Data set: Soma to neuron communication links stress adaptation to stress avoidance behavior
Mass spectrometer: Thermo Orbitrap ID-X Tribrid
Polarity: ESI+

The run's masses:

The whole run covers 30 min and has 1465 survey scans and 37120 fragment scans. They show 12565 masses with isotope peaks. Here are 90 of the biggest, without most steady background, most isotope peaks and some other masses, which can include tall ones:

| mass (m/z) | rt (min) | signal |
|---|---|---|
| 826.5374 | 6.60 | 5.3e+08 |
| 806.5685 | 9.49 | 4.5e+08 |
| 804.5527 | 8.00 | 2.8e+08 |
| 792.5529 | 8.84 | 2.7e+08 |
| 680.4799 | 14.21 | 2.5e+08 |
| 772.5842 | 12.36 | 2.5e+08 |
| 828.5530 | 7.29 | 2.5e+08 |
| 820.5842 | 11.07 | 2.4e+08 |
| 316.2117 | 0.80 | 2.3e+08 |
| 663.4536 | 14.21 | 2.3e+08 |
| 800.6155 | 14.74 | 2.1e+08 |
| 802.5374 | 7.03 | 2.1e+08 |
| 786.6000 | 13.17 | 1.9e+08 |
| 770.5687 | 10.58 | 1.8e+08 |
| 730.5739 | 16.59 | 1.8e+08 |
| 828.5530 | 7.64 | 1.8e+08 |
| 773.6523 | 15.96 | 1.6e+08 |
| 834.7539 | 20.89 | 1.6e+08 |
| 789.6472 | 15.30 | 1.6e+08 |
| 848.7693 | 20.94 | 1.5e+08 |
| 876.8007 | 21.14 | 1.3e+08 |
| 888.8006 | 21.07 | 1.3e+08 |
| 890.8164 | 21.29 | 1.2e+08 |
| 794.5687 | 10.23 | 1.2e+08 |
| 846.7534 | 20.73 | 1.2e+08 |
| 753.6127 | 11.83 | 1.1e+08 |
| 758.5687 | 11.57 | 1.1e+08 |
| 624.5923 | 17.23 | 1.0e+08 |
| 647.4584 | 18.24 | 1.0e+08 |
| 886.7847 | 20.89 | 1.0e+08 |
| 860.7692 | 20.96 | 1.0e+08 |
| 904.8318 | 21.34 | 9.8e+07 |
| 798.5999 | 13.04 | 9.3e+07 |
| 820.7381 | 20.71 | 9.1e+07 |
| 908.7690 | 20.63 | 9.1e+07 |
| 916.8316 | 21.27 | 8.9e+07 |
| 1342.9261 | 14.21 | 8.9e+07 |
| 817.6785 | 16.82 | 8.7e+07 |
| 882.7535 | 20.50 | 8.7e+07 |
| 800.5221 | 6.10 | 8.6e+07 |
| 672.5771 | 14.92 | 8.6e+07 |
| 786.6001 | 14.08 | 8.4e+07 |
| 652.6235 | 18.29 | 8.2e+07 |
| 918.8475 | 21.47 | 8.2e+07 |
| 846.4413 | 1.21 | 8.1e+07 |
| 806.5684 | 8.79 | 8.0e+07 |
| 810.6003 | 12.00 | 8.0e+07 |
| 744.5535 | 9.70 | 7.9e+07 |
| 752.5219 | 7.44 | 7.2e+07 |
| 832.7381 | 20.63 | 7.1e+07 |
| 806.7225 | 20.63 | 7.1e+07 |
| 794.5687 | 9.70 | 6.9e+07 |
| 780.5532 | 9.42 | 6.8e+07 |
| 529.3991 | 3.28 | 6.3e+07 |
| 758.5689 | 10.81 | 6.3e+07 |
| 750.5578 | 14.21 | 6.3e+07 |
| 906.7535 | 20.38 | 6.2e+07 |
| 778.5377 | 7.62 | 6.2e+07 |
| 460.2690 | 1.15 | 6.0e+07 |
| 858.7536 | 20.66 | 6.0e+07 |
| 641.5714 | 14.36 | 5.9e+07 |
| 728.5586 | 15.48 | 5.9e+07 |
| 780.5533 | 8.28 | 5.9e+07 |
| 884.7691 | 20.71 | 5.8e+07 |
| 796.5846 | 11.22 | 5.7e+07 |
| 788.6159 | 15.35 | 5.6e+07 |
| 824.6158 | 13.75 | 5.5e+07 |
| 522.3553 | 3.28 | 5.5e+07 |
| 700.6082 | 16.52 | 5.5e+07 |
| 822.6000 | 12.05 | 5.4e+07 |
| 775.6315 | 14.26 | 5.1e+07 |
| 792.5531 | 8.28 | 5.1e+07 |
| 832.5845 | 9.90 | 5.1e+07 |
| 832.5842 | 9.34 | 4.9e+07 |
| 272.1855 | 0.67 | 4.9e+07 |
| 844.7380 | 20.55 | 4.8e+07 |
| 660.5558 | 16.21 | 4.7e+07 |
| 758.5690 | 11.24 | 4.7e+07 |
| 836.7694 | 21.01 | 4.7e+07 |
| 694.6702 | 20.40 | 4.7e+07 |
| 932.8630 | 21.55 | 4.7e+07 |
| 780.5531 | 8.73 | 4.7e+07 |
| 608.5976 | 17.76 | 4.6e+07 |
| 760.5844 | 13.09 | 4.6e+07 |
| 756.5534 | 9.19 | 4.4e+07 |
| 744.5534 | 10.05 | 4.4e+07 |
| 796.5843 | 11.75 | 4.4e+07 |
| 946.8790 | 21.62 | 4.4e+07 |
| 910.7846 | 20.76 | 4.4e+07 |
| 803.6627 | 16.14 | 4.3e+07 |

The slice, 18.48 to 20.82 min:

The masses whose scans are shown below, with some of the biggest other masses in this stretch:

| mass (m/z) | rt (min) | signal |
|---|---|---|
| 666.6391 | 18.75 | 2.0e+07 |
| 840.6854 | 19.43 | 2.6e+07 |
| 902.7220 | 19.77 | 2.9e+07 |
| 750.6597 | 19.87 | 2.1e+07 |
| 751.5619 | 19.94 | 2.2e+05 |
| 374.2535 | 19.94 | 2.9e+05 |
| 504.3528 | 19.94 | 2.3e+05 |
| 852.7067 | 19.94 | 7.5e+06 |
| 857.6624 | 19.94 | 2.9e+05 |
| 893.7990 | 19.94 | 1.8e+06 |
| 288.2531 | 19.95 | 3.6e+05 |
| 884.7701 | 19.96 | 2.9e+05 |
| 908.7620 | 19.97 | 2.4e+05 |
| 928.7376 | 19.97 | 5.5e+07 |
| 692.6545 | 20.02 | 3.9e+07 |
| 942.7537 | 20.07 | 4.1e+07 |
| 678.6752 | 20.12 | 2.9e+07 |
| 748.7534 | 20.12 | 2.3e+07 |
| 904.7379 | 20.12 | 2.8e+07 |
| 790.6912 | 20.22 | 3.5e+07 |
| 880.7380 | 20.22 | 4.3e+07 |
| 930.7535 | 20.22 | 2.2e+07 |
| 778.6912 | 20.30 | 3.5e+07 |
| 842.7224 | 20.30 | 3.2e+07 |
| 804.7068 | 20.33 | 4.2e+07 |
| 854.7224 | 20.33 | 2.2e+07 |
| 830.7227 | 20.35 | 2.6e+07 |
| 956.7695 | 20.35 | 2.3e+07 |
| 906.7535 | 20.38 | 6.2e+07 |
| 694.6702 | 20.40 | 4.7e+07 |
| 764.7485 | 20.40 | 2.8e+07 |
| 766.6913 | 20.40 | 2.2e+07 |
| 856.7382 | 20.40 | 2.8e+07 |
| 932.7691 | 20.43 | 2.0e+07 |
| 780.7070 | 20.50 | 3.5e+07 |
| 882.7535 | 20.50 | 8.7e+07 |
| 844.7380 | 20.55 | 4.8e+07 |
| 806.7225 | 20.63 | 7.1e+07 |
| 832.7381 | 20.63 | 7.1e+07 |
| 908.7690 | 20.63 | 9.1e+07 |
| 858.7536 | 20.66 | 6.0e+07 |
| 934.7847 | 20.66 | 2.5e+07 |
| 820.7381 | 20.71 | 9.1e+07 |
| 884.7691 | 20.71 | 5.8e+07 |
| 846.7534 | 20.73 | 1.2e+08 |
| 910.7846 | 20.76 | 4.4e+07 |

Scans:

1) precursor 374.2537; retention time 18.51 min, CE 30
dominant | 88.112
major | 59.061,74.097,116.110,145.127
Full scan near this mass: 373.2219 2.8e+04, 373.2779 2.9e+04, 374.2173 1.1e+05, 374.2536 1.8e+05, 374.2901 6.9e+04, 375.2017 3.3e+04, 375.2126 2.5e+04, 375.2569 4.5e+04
Tentative composition C19H36NO6+. A better scan would help confirm this. The spectrum may be mixed.
Peaks:
  m/z 74.097 C4H12N+
  m/z 88.112 C5H14N+

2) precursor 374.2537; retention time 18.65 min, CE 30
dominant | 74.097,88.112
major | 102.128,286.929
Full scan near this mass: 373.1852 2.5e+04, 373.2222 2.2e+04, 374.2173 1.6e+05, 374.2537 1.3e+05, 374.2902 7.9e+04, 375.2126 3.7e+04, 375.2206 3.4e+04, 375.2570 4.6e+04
Tentative composition C19H36NO6+. The spectrum may be mixed.
Peaks:
  m/z 74.097 C4H12N+
  m/z 88.112 C5H14N+
  m/z 102.128 C6H16N+

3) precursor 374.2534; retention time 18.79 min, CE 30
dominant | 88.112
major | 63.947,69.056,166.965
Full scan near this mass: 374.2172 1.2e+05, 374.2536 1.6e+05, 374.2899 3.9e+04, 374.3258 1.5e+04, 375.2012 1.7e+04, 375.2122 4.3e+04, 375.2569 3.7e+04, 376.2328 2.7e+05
Tentative composition C19H36NO6+. A better scan would help confirm this. The spectrum may be mixed.
Peaks:
  m/z 88.112 C5H14N+

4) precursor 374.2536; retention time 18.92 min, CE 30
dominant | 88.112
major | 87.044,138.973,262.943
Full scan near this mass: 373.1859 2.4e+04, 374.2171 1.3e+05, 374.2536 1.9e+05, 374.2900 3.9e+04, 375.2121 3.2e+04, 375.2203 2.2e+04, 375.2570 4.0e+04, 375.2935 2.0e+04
Tentative composition C19H36NO6+.
Peaks:
  m/z 87.044 C4H7O2+
  m/z 88.112 C5H14N+

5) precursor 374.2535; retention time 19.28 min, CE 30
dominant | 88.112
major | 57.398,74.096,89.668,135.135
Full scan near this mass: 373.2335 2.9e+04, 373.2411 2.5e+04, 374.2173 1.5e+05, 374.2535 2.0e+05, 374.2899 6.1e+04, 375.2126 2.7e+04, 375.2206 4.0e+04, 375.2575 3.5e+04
Tentative composition C19H36NO6+. A better scan would help confirm this. The spectrum may be mixed.
Peaks:
  m/z 74.096 C4H12N+
  m/z 88.112 C5H14N+

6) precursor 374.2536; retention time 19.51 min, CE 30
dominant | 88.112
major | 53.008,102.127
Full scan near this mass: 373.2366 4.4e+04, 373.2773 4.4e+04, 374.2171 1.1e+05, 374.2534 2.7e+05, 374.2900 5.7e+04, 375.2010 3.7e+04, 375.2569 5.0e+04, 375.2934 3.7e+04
Tentative composition C19H36NO6+. A better scan would help confirm this.
Peaks:
  m/z 88.112 C5H14N+
  m/z 102.127 C6H16N+

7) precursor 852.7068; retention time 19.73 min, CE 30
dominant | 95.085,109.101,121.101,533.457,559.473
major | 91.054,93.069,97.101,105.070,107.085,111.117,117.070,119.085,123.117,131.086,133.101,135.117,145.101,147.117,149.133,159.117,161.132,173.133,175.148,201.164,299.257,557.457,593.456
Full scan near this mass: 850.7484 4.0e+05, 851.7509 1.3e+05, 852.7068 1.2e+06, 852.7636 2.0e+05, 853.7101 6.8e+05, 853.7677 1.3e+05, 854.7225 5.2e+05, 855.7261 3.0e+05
The ion is C54H94NO6+. Likely class: Glycerolipids.
Peaks:
  m/z 91.054 C7H7+
  m/z 93.069 C7H9+
  m/z 95.085 C7H11+
  m/z 97.101 C7H13+
  m/z 105.070 C8H9+
  m/z 107.085 C8H11+
  m/z 109.101 C8H13+
  m/z 111.117 C8H15+
  m/z 117.070 C9H9+
  m/z 119.085 C9H11+
  m/z 121.101 C9H13+
  m/z 123.117 C9H15+
  m/z 131.086 C10H11+
  m/z 133.101 C10H13+
  m/z 135.117 C10H15+
  m/z 145.101 C11H13+
  m/z 147.117 C11H15+
  m/z 149.133 C11H17+
  m/z 159.117 C12H15+
  m/z 161.132 C12H17+
  m/z 173.133 C13H17+
  m/z 175.148 C13H19+
  m/z 201.164 C15H21+
  m/z 299.257 C18H35O3+
  m/z 533.457 C37H59NO+•
  m/z 559.473 C39H61NO+•
  m/z 593.456 C39H61O4+

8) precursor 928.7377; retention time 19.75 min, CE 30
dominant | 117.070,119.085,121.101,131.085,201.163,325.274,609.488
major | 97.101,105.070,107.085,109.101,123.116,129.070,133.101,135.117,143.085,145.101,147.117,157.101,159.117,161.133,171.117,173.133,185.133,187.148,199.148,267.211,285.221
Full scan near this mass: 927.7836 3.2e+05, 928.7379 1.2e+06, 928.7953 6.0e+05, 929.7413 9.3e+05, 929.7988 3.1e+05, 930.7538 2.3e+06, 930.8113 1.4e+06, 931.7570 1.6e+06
Ion C60H98NO6+, likely [M+NH4]+ of C60H94O6; structure open.
Peaks:
  m/z 97.101 C7H13+
  m/z 105.070 C8H9+
  m/z 107.085 C8H11+
  m/z 109.101 C8H13+
  m/z 117.070 C9H9+
  m/z 119.085 C9H11+
  m/z 121.101 C9H13+
  m/z 123.116 C9H15+
  m/z 129.070 C10H9+
  m/z 131.085 C10H11+
  m/z 133.101 C10H13+
  m/z 135.117 C10H15+
  m/z 143.085 C11H11+
  m/z 145.101 C11H13+
  m/z 147.117 C11H15+
  m/z 157.101 C12H13+
  m/z 159.117 C12H15+
  m/z 161.133 C12H17+
  m/z 171.117 C13H15+
  m/z 173.133 C13H17+
  m/z 185.133 C14H17+
  m/z 187.148 C14H19+
  m/z 199.148 C15H19+
  m/z 201.163 C15H21+
  m/z 267.211 C20H27+
  m/z 285.221 C20H29O+
  m/z 325.274 C20H37O3+
  m/z 609.488 C40H65O4+

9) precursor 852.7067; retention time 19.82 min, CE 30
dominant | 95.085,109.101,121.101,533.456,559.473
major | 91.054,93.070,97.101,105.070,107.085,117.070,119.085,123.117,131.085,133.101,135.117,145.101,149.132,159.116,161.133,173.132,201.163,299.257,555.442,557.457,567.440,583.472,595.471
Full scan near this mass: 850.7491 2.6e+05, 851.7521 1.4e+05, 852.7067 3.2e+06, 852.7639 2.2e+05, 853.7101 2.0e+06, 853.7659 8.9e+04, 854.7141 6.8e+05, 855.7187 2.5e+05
The ion is C54H94NO6+. Likely class: Glycerolipids.
Peaks:
  m/z 91.054 C7H7+
  m/z 93.070 C7H9+
  m/z 95.085 C7H11+
  m/z 97.101 C7H13+
  m/z 105.070 C8H9+
  m/z 107.085 C8H11+
  m/z 109.101 C8H13+
  m/z 117.070 C9H9+
  m/z 119.085 C9H11+
  m/z 121.101 C9H13+
  m/z 123.117 C9H15+
  m/z 131.085 C10H11+
  m/z 133.101 C10H13+
  m/z 135.117 C10H15+
  m/z 145.101 C11H13+
  m/z 149.132 C11H17+
  m/z 159.116 C12H15+
  m/z 161.133 C12H17+
  m/z 173.132 C13H17+
  m/z 201.163 C15H21+
  m/z 299.257 C18H35O3+
  m/z 533.456 C34H61O4+
  m/z 557.457 C36H61O4+
  m/z 559.473 C39H61NO+•
  m/z 567.440 C37H59O4+
  m/z 583.472 C38H63O4+
  m/z 595.471 C39H63O4+

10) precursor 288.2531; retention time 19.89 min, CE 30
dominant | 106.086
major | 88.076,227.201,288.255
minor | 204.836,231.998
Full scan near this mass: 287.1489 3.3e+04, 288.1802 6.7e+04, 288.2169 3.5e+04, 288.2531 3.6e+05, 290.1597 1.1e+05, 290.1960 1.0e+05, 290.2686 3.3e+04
Lauryl diethanolamide, CCCCCCCCCCCC(=O)N(CCO)CCO or a close isomer (C16H33NO3, [M+H]+). Likely class: Fatty Acyls.
Ranked candidates for C16H33NO3 [M+H]+:
  Lauryl diethanolamide, CCCCCCCCCCCC(=O)N(CCO)CCO: 0.16
  something else: 0.84
Peaks:
  m/z 88.076 C4H10NO+
  m/z 106.086 C4H12NO2+
  m/z 227.201 C14H27O2+ (loss of C2H7NO)
  m/z 288.255 precursor

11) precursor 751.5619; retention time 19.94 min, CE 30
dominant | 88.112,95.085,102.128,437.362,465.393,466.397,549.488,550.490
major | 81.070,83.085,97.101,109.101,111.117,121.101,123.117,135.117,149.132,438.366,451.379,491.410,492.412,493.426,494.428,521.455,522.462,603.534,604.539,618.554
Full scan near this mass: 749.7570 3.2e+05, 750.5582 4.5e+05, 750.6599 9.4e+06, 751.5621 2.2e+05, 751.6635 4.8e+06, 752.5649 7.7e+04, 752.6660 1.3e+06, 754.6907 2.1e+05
Fragments with one fitting formula: 149.132 C11H17+, 135.117 C10H15+, 123.117 C9H15+, 121.101 C9H13+, 111.117 C8H15+, 109.101 C8H13+, 102.128 C6H16N+, 97.101 C7H13+, 95.085 C7H11+, 88.112 C5H14N+, 83.085 C6H11+, 81.070 C6H9+. No confident formula. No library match. The spectrum may be mixed.

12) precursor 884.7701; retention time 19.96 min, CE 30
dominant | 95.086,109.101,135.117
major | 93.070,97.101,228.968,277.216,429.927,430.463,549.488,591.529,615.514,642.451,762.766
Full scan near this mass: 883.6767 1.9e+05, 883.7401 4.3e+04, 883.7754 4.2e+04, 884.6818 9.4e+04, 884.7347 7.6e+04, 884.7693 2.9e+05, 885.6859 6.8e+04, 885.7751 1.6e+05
Tentative composition C56H102NO6+.
Peaks:
  m/z 93.070 C7H9+
  m/z 95.086 C7H11+
  m/z 97.101 C7H13+
  m/z 109.101 C8H13+
  m/z 135.117 C10H15+
  m/z 277.216 C18H29O2+
  m/z 549.488 C35H65O4+

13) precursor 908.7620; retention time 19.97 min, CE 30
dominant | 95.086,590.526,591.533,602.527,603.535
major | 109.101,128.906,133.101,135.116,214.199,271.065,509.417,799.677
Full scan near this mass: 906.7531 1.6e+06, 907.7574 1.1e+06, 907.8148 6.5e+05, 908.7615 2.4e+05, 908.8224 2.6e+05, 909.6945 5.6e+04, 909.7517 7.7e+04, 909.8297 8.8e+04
Tentative composition C58H100NO6+. The selected precursor is its M+2 isotope peak. The spectrum may be mixed.

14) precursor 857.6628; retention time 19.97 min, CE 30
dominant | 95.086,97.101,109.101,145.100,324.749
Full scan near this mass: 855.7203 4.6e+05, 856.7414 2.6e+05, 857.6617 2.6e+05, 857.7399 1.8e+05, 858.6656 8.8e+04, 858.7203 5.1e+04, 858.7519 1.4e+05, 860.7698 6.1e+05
Tentative composition C54H90NaO6+.
Peaks:
  m/z 95.086 C7H11+
  m/z 97.101 C7H13+
  m/z 109.101 C8H13+
  m/z 145.100 C11H13+

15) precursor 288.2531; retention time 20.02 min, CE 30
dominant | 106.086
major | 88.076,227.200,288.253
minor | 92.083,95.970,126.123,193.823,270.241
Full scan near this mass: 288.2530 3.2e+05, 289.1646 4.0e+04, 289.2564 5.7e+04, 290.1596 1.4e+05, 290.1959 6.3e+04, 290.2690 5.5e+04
Lauryl diethanolamide, CCCCCCCCCCCC(=O)N(CCO)CCO or a close isomer (C16H33NO3, [M+H]+).
Ranked candidates for C16H33NO3 [M+H]+:
  Lauryl diethanolamide, CCCCCCCCCCCC(=O)N(CCO)CCO: 0.16
  something else: 0.84
Peaks:
  m/z 88.076 C4H10NO+
  m/z 106.086 C4H12NO2+
  m/z 227.200 C14H27O2+ (loss of C2H7NO)
  m/z 270.241 C16H32NO2+ (loss of H2O)
  m/z 288.253 precursor

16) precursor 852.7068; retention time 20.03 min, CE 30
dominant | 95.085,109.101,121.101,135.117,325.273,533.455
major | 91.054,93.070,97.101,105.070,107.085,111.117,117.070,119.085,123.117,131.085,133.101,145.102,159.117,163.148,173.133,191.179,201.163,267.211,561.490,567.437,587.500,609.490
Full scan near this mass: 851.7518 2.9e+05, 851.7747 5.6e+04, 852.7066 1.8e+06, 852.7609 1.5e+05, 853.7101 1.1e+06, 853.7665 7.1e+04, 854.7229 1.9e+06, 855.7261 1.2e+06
The ion is C54H94NO6+.
Peaks:
  m/z 91.054 C7H7+
  m/z 93.070 C7H9+
  m/z 95.085 C7H11+
  m/z 97.101 C7H13+
  m/z 105.070 C8H9+
  m/z 107.085 C8H11+
  m/z 109.101 C8H13+
  m/z 111.117 C8H15+
  m/z 117.070 C9H9+
  m/z 119.085 C9H11+
  m/z 121.101 C9H13+
  m/z 123.117 C9H15+
  m/z 131.085 C10H11+
  m/z 133.101 C10H13+
  m/z 135.117 C10H15+
  m/z 159.117 C12H15+
  m/z 163.148 C12H19+
  m/z 173.133 C13H17+
  m/z 191.179 C14H23+
  m/z 201.163 C15H21+
  m/z 325.273 C20H37O3+
  m/z 533.455 C34H61O4+
  m/z 561.490 C39H63NO+•

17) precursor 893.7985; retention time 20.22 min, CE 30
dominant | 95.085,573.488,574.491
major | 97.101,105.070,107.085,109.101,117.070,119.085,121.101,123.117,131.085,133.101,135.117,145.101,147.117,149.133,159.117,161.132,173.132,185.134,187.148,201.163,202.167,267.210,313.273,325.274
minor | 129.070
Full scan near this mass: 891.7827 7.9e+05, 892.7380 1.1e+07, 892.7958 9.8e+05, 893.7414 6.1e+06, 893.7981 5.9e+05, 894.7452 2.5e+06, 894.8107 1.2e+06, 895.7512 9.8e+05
Tentative composition C55H106NO7+. The selected precursor is its M+1 isotope peak. The spectrum may be mixed.

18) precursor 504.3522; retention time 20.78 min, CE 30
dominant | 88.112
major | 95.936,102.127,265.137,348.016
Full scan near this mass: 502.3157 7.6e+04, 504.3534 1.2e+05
Fragments with one fitting formula: 102.127 C6H16N+, 88.112 C5H14N+. No confident formula. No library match.

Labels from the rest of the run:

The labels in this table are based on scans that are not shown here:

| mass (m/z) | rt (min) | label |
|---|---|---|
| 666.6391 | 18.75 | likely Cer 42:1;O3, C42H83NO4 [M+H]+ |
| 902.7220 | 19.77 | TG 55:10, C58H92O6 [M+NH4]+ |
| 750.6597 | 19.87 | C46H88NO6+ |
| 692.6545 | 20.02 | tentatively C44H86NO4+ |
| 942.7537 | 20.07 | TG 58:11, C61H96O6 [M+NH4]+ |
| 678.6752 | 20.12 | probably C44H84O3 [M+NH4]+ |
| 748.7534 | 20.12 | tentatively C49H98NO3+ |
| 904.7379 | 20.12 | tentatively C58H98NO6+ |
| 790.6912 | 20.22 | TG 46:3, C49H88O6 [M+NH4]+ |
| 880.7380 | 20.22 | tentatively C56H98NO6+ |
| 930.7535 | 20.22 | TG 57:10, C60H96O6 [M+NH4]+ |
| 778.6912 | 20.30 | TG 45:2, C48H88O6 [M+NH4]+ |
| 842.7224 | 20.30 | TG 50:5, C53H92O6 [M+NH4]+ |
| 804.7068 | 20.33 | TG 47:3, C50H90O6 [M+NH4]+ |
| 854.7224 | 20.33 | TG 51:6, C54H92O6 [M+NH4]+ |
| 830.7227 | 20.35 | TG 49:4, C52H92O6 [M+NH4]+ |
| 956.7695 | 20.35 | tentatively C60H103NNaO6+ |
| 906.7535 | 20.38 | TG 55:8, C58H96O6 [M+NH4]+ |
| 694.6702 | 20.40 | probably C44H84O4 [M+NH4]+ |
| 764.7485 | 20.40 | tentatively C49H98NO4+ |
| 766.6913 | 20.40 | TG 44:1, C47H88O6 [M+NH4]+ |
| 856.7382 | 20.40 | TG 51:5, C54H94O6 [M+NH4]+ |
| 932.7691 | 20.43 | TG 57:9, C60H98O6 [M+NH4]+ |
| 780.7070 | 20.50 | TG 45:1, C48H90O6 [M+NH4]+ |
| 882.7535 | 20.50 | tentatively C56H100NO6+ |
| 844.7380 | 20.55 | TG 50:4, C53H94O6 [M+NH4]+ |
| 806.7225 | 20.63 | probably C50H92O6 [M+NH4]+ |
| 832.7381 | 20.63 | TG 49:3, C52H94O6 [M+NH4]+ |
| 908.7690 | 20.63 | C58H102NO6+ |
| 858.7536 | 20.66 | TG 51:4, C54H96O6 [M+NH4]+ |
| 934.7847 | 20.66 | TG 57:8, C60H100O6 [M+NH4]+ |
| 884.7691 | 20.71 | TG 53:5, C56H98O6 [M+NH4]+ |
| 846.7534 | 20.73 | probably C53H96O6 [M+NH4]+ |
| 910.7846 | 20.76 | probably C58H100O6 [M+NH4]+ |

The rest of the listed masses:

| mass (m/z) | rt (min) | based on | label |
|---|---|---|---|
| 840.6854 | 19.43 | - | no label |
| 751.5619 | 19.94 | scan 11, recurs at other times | no label (perhaps background, or a peak's tail) |
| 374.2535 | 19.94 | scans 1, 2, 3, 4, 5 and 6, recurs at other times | tentatively C19H36NO6+ (the spectrum may be mixed) (perhaps background, or a peak's tail) |
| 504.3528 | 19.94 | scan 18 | no label |
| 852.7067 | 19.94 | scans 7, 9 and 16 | C54H94NO6+ |
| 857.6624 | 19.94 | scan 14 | tentatively C54H90NaO6+ |
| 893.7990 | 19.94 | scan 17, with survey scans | probably an isotope peak of 892.7958 |
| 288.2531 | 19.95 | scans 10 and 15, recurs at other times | Lauryl diethanolamide or an isomer, C16H33NO3 [M+H]+, usually a lab contaminant (perhaps background, or a peak's tail) |
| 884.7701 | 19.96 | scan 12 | tentatively C56H102NO6+ |
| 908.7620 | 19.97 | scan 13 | perhaps an isotope peak of C58H100NO6+ |
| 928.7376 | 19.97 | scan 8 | probably C60H94O6 [M+NH4]+ |
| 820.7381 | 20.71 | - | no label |